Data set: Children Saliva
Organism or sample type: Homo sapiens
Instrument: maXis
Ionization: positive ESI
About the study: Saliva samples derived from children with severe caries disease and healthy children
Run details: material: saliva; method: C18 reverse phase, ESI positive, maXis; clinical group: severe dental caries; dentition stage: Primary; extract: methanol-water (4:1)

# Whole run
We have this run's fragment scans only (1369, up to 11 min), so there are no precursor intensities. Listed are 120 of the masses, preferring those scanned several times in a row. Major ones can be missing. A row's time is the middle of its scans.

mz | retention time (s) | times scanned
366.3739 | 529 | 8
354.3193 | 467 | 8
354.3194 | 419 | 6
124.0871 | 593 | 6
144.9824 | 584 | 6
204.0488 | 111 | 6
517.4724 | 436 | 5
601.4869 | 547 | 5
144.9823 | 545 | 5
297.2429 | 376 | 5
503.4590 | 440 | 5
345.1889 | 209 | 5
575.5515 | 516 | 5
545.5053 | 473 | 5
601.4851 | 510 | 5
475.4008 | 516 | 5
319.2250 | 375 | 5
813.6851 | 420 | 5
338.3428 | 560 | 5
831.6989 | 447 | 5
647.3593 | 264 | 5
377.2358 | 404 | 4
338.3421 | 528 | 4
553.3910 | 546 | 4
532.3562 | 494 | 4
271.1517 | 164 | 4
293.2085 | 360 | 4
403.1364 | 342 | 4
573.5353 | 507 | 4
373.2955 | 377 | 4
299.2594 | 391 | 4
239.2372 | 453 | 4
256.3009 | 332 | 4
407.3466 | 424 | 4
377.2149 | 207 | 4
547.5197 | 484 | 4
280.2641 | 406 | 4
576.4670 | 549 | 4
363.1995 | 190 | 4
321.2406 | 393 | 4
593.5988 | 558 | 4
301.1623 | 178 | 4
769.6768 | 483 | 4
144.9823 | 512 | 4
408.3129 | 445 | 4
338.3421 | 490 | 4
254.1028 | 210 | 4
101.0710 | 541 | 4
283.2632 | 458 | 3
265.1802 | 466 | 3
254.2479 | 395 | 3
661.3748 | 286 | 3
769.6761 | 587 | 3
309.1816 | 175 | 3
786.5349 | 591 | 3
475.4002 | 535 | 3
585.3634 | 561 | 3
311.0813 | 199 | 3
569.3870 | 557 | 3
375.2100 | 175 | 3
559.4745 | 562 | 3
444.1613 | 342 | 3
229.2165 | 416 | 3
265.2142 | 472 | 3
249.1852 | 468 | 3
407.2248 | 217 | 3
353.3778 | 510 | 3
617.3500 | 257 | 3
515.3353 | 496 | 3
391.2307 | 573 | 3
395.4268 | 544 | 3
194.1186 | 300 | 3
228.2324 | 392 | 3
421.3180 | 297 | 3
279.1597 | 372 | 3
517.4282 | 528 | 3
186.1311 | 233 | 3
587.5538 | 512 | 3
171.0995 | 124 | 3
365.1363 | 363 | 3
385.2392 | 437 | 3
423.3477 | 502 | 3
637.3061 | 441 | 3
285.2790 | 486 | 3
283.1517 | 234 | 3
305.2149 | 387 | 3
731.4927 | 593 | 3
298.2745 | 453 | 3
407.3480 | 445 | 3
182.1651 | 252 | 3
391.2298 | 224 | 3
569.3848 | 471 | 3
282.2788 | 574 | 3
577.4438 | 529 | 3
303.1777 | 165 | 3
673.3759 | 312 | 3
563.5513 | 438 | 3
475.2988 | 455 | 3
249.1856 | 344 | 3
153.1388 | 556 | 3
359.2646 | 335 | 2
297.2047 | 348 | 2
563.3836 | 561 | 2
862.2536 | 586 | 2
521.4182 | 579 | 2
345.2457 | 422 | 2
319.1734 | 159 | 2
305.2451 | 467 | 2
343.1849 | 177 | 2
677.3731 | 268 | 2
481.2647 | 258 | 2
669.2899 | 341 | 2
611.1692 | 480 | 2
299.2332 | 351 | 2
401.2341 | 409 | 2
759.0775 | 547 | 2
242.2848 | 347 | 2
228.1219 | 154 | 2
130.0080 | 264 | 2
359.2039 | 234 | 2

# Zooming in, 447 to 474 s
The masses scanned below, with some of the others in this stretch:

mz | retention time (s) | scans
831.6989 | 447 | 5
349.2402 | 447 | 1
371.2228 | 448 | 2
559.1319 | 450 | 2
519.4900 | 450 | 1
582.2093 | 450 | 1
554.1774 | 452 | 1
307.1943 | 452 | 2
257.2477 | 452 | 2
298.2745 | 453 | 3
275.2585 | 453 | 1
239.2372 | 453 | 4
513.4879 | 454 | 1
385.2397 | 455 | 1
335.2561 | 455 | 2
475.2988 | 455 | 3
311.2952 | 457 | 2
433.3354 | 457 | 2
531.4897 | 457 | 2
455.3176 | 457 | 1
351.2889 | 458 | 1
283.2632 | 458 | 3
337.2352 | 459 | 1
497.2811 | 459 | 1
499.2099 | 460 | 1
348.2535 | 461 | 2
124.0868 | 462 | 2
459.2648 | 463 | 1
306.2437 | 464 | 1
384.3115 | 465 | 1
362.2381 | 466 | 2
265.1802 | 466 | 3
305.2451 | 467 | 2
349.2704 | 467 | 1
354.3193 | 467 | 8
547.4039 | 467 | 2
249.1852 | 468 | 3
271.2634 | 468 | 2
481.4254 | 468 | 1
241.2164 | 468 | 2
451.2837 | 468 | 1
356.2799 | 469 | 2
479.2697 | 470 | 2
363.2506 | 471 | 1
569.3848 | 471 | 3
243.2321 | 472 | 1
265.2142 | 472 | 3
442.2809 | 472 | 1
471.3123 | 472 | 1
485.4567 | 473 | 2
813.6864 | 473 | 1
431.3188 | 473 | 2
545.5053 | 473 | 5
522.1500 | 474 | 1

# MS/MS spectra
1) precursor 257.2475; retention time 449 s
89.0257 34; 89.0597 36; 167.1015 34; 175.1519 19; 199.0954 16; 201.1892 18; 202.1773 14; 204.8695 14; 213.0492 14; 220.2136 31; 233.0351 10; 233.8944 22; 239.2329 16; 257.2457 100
Likely formula C16H32O2 ([M+H]+, ion C16H33O2+). Much of the strong signal is not assigned to this ion.

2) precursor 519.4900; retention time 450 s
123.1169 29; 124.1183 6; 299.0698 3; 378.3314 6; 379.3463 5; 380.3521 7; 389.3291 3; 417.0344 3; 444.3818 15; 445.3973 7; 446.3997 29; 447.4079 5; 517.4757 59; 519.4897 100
Ion formula probably C33H63N2O2+. A better scan would help confirm this.

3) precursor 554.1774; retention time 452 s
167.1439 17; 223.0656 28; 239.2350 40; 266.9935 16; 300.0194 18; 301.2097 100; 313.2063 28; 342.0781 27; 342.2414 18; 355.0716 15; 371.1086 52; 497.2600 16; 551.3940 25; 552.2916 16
Likely siloxane background ion. A better scan would help confirm this.

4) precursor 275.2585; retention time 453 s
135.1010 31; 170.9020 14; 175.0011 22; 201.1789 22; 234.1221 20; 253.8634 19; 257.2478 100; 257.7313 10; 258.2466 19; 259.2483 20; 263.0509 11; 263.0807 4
Ion formula probably C16H35O3+.

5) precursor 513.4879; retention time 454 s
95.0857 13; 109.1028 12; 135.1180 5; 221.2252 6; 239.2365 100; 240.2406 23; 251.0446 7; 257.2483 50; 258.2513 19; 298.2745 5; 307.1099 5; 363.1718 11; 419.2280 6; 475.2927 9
Comes out with scan 1, and the two masses fit one molecule, C16H32O2, as [M+H]+ there and [2M+H]+ here. So this ion is probably C32H65O4+.
Assigned peaks:
- 257.2483 = C16H33O2+
- 239.2365 = C16H31O+
- 221.2252 = C16H29+
- 95.0857 = C7H11+

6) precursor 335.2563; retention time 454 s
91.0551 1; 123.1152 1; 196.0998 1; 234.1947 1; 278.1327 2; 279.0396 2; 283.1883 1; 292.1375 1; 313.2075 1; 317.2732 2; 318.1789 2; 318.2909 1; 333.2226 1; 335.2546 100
Ion formula probably C19H36NaO3+. This ion alone may not settle the call.

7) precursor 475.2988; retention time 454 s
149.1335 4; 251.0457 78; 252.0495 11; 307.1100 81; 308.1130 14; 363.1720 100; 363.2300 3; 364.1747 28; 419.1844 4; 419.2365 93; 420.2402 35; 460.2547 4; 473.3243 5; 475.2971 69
Likely formula C28H43O4P ([M+H]+, ion C28H44O4P+). Class: Organic phosphoric acids and derivatives.
Assigned peaks:
- 475.2971 = C28H44O4P+ (precursor)
- 419.2365 = C24H36O4P+ (loss of C4H8)
- 363.1720 = C20H28O4P+
- 307.1100 = C16H20O4P+
- 251.0457 = C12H12O4P+

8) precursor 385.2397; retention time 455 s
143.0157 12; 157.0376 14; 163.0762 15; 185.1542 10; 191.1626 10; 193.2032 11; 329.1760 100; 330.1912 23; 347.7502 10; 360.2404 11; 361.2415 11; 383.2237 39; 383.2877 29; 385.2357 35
Ion formula probably C24H33O4+. A better scan would help confirm this.

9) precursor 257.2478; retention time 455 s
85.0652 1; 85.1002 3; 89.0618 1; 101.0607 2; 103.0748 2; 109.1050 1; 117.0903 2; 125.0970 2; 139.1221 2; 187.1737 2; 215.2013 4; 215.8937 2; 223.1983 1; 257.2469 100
Composition C16H33O2+; not identified further.

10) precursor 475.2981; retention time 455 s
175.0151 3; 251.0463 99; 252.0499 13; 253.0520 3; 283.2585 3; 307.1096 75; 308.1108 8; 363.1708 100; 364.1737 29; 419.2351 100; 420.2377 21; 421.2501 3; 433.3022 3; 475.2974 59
Likely formula C28H43O4P ([M+H]+, ion C28H44O4P+). Class: Organic phosphoric acids and derivatives.
Assigned peaks:
- 475.2974 = C28H44O4P+ (precursor)
- 419.2351 = C24H36O4P+ (loss of C4H8)
- 363.1708 = C20H28O4P+
- 307.1096 = C16H20O4P+
- 251.0463 = C12H12O4P+

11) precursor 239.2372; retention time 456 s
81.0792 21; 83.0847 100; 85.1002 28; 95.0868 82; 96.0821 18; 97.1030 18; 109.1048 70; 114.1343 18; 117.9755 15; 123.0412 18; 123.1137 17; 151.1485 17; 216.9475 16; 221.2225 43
Likely formula C16H30O ([M+H]+, ion C16H31O+). Much of the strong signal is not assigned to this ion.

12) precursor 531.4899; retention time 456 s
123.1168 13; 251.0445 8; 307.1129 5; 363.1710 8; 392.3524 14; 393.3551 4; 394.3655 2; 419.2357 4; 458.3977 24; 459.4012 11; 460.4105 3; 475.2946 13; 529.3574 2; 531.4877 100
Likely formula C34H62N2O2 ([M+H]+, ion C34H63N2O2+).

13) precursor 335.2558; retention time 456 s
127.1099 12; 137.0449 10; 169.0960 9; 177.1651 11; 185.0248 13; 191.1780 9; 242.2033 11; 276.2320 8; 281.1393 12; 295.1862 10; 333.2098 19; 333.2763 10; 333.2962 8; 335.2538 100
Ion formula probably C19H36NaO3+. This ion alone may not settle the call.

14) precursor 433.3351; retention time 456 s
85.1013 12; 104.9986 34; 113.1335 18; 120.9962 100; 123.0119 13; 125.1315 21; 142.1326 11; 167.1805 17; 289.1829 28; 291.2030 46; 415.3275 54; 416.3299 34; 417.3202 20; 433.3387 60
Small ions: 125.1315 C9H17+, 113.1335 C8H17+, 85.1013 C6H13+.

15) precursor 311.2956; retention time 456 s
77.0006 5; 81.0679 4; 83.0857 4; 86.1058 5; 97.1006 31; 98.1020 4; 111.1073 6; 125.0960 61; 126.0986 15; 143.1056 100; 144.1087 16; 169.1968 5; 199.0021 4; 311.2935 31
Likely formula C20H38O2 ([M+H]+, ion C20H39O2+). A better scan would help confirm this.
Assigned peaks:
- 311.2935 = C20H39O2+ (precursor)
- 143.1056 = C8H15O2+
- 125.0960 = C8H13O+
- 97.1006 = C7H13+
- 83.0857 = C6H11+

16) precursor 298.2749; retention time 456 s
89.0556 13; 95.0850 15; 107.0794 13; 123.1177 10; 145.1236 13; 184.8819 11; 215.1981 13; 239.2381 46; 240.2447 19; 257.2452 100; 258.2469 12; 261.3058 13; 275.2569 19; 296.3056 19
Composition C18H36NO2+; not identified further. A better scan would help confirm this.

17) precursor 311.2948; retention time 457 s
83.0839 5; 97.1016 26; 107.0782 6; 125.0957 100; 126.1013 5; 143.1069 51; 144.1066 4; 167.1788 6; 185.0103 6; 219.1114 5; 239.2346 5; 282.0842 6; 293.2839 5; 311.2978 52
Formula candidates: C20H39O2+, score 0.92. If right, neutral C20H38O2, [M+H]+. Assuming C20H39O2+: assigned ions: 293.2839 C20H37O+, 167.1788 C12H23+, 143.1069 C8H15O2+, 125.0957 C8H13O+, 97.1016 C7H13+.

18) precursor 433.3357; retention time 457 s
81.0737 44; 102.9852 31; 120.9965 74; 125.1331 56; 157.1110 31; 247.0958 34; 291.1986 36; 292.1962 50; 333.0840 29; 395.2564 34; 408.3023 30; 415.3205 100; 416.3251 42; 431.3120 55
Small ions: 125.1331 C9H17+.

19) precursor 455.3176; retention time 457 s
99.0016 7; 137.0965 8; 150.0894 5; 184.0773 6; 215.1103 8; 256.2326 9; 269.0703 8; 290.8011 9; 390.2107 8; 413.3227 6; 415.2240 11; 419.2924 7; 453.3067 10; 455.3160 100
Ion formula probably C29H43O4+. A better scan would help confirm this.

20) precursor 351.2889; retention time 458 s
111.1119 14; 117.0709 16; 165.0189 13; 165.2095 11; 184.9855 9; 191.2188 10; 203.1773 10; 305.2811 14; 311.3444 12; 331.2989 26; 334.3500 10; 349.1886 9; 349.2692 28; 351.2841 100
Ion formula probably C20H40NaO3+. This ion alone may not settle the call.

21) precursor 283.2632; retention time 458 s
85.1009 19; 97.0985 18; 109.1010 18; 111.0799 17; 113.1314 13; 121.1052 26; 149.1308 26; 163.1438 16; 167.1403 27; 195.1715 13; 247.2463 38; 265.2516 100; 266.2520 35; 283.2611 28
Composition C18H35O2+; not identified further. A better scan would help confirm this. Much of the strong signal is not assigned to this ion.

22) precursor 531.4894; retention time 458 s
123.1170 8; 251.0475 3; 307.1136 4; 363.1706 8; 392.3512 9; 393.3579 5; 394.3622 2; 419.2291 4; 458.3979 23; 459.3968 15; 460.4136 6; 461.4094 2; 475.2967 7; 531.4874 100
Likely formula C34H62N2O2 ([M+H]+, ion C34H63N2O2+).
Assigned peaks:
- 531.4874 = C34H63N2O2+ (precursor)
- 461.4094 = C29H53N2O2+ (loss of C5H10)
- 460.4136 = C30H54NO2+ (loss of C4H9N)
- 459.3968 = C29H51N2O2+ (loss of C5H12)
- 458.3979 = C30H52NO2+ (loss of C4H11N)
- 392.3512 = C25H46NO2+
- 123.1170 = C9H15+

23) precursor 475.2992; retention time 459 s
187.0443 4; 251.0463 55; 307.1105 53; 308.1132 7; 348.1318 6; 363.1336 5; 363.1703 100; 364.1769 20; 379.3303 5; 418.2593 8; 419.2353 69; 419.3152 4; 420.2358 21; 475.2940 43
Likely formula C28H43O4P ([M+H]+, ion C28H44O4P+). Class: Organic phosphoric acids and derivatives.
Assigned peaks:
- 419.2353 = C24H36O4P+ (loss of C4H8)
- 363.1703 = C20H28O4P+
- 307.1105 = C16H20O4P+
- 251.0463 = C12H12O4P+

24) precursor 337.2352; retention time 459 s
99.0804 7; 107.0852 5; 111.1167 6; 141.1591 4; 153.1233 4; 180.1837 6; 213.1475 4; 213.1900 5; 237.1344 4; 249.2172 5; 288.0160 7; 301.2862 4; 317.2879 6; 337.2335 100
Small ions: 111.1167 C8H15+, 107.0852 C8H11+.

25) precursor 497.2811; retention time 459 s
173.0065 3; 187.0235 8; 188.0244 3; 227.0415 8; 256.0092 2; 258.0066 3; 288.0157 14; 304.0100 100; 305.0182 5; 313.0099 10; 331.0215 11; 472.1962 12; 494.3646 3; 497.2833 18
Elutes with scan 7, and the two masses fit one molecule, C28H43O4P, as [M+H]+ there and [M+Na]+ here. That would make the ion C28H43NaO4P+.

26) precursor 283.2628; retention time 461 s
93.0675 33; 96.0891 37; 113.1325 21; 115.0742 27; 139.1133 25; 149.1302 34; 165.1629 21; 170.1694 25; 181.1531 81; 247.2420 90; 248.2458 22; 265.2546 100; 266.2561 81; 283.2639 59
Composition C18H35O2+; not identified further. Much of the strong signal is not assigned to this ion.

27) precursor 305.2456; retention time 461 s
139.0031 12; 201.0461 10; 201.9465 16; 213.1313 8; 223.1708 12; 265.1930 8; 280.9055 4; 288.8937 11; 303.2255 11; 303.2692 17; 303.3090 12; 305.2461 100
Composition C18H34NaO2+; not identified further. This ion alone may not settle the call.

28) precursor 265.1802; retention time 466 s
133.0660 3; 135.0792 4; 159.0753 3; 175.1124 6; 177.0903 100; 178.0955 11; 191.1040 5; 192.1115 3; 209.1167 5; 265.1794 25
Likely formula C16H24O3 ([M+H]+, ion C16H25O3+).
Assigned peaks:
- 265.1794 = C16H25O3+ (precursor)
- 209.1167 = C12H17O3+ (loss of C4H8)
- 177.0903 = C11H13O2+ (loss of C5H12O)
- 175.1124 = C12H15O+ (loss of C4H10O2)

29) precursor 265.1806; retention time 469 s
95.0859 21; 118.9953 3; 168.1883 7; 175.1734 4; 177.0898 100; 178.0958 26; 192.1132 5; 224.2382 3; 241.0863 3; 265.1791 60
Ion formula probably C16H25O3+.
Assigned peaks:
- 265.1791 = C16H25O3+ (precursor)
- 177.0898 = C11H13O2+ (loss of C5H12O)
- 95.0859 = C7H11+

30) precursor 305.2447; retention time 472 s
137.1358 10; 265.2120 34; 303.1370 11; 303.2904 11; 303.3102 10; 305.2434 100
Composition C18H34NaO2+; not identified further. This ion alone may not settle the call.

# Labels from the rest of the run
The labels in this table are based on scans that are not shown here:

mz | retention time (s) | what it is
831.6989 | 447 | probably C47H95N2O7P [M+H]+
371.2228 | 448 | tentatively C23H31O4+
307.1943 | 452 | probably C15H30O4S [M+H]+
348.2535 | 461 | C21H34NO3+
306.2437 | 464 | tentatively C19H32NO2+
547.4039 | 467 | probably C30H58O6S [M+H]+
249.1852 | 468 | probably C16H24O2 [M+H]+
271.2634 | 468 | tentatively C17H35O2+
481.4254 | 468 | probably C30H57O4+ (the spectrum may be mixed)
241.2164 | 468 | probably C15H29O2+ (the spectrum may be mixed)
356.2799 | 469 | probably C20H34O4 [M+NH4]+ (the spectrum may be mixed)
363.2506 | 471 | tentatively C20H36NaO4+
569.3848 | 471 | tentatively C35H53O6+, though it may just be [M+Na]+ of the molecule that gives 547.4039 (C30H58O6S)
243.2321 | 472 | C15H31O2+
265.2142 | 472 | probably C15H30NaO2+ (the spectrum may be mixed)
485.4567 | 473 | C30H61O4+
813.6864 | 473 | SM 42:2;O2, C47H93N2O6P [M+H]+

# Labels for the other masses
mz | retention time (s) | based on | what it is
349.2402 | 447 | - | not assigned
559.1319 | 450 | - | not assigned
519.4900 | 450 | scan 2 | tentatively C33H63N2O2+
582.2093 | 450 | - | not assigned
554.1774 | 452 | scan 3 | probably a siloxane background ion
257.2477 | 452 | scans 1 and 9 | probably C16H32O2 [M+H]+ (the spectrum may be mixed)
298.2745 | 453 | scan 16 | probably C18H36NO2+
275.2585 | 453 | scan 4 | tentatively C16H35O3+
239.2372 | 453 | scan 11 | probably C16H30O [M+H]+ (the spectrum may be mixed)
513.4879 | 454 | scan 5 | tentatively C32H65O4+
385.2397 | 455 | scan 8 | tentatively C24H33O4+
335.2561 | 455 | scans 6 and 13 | tentatively C19H36NaO3+
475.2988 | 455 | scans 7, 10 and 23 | probably C28H43O4P [M+H]+
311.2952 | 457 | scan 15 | probably C20H38O2 [M+H]+
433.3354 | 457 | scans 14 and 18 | not assigned
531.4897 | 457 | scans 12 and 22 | probably C34H62N2O2 [M+H]+
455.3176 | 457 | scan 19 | tentatively C29H43O4+
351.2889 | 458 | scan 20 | tentatively C20H40NaO3+
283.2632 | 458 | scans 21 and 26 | probably C18H35O2+ (the spectrum may be mixed)
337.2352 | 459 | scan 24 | not assigned
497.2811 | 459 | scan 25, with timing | probably [M+Na]+ of the molecule that gives 475.2988 (C28H43O4P)
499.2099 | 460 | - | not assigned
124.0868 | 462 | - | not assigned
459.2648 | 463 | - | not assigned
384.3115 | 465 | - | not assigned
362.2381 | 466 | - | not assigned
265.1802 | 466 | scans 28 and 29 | probably C16H24O3 [M+H]+
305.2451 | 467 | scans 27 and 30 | probably C18H34NaO2+
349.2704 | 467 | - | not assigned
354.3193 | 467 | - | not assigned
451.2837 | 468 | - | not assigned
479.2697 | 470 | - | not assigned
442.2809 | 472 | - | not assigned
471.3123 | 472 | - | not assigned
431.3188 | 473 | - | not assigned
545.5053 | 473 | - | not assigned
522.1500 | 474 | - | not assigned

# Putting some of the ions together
- At 455 s, 2 masses probably come from one molecule, C28H43O4P: 475.2988 [M+H]+ and 497.2811 [M+Na]+.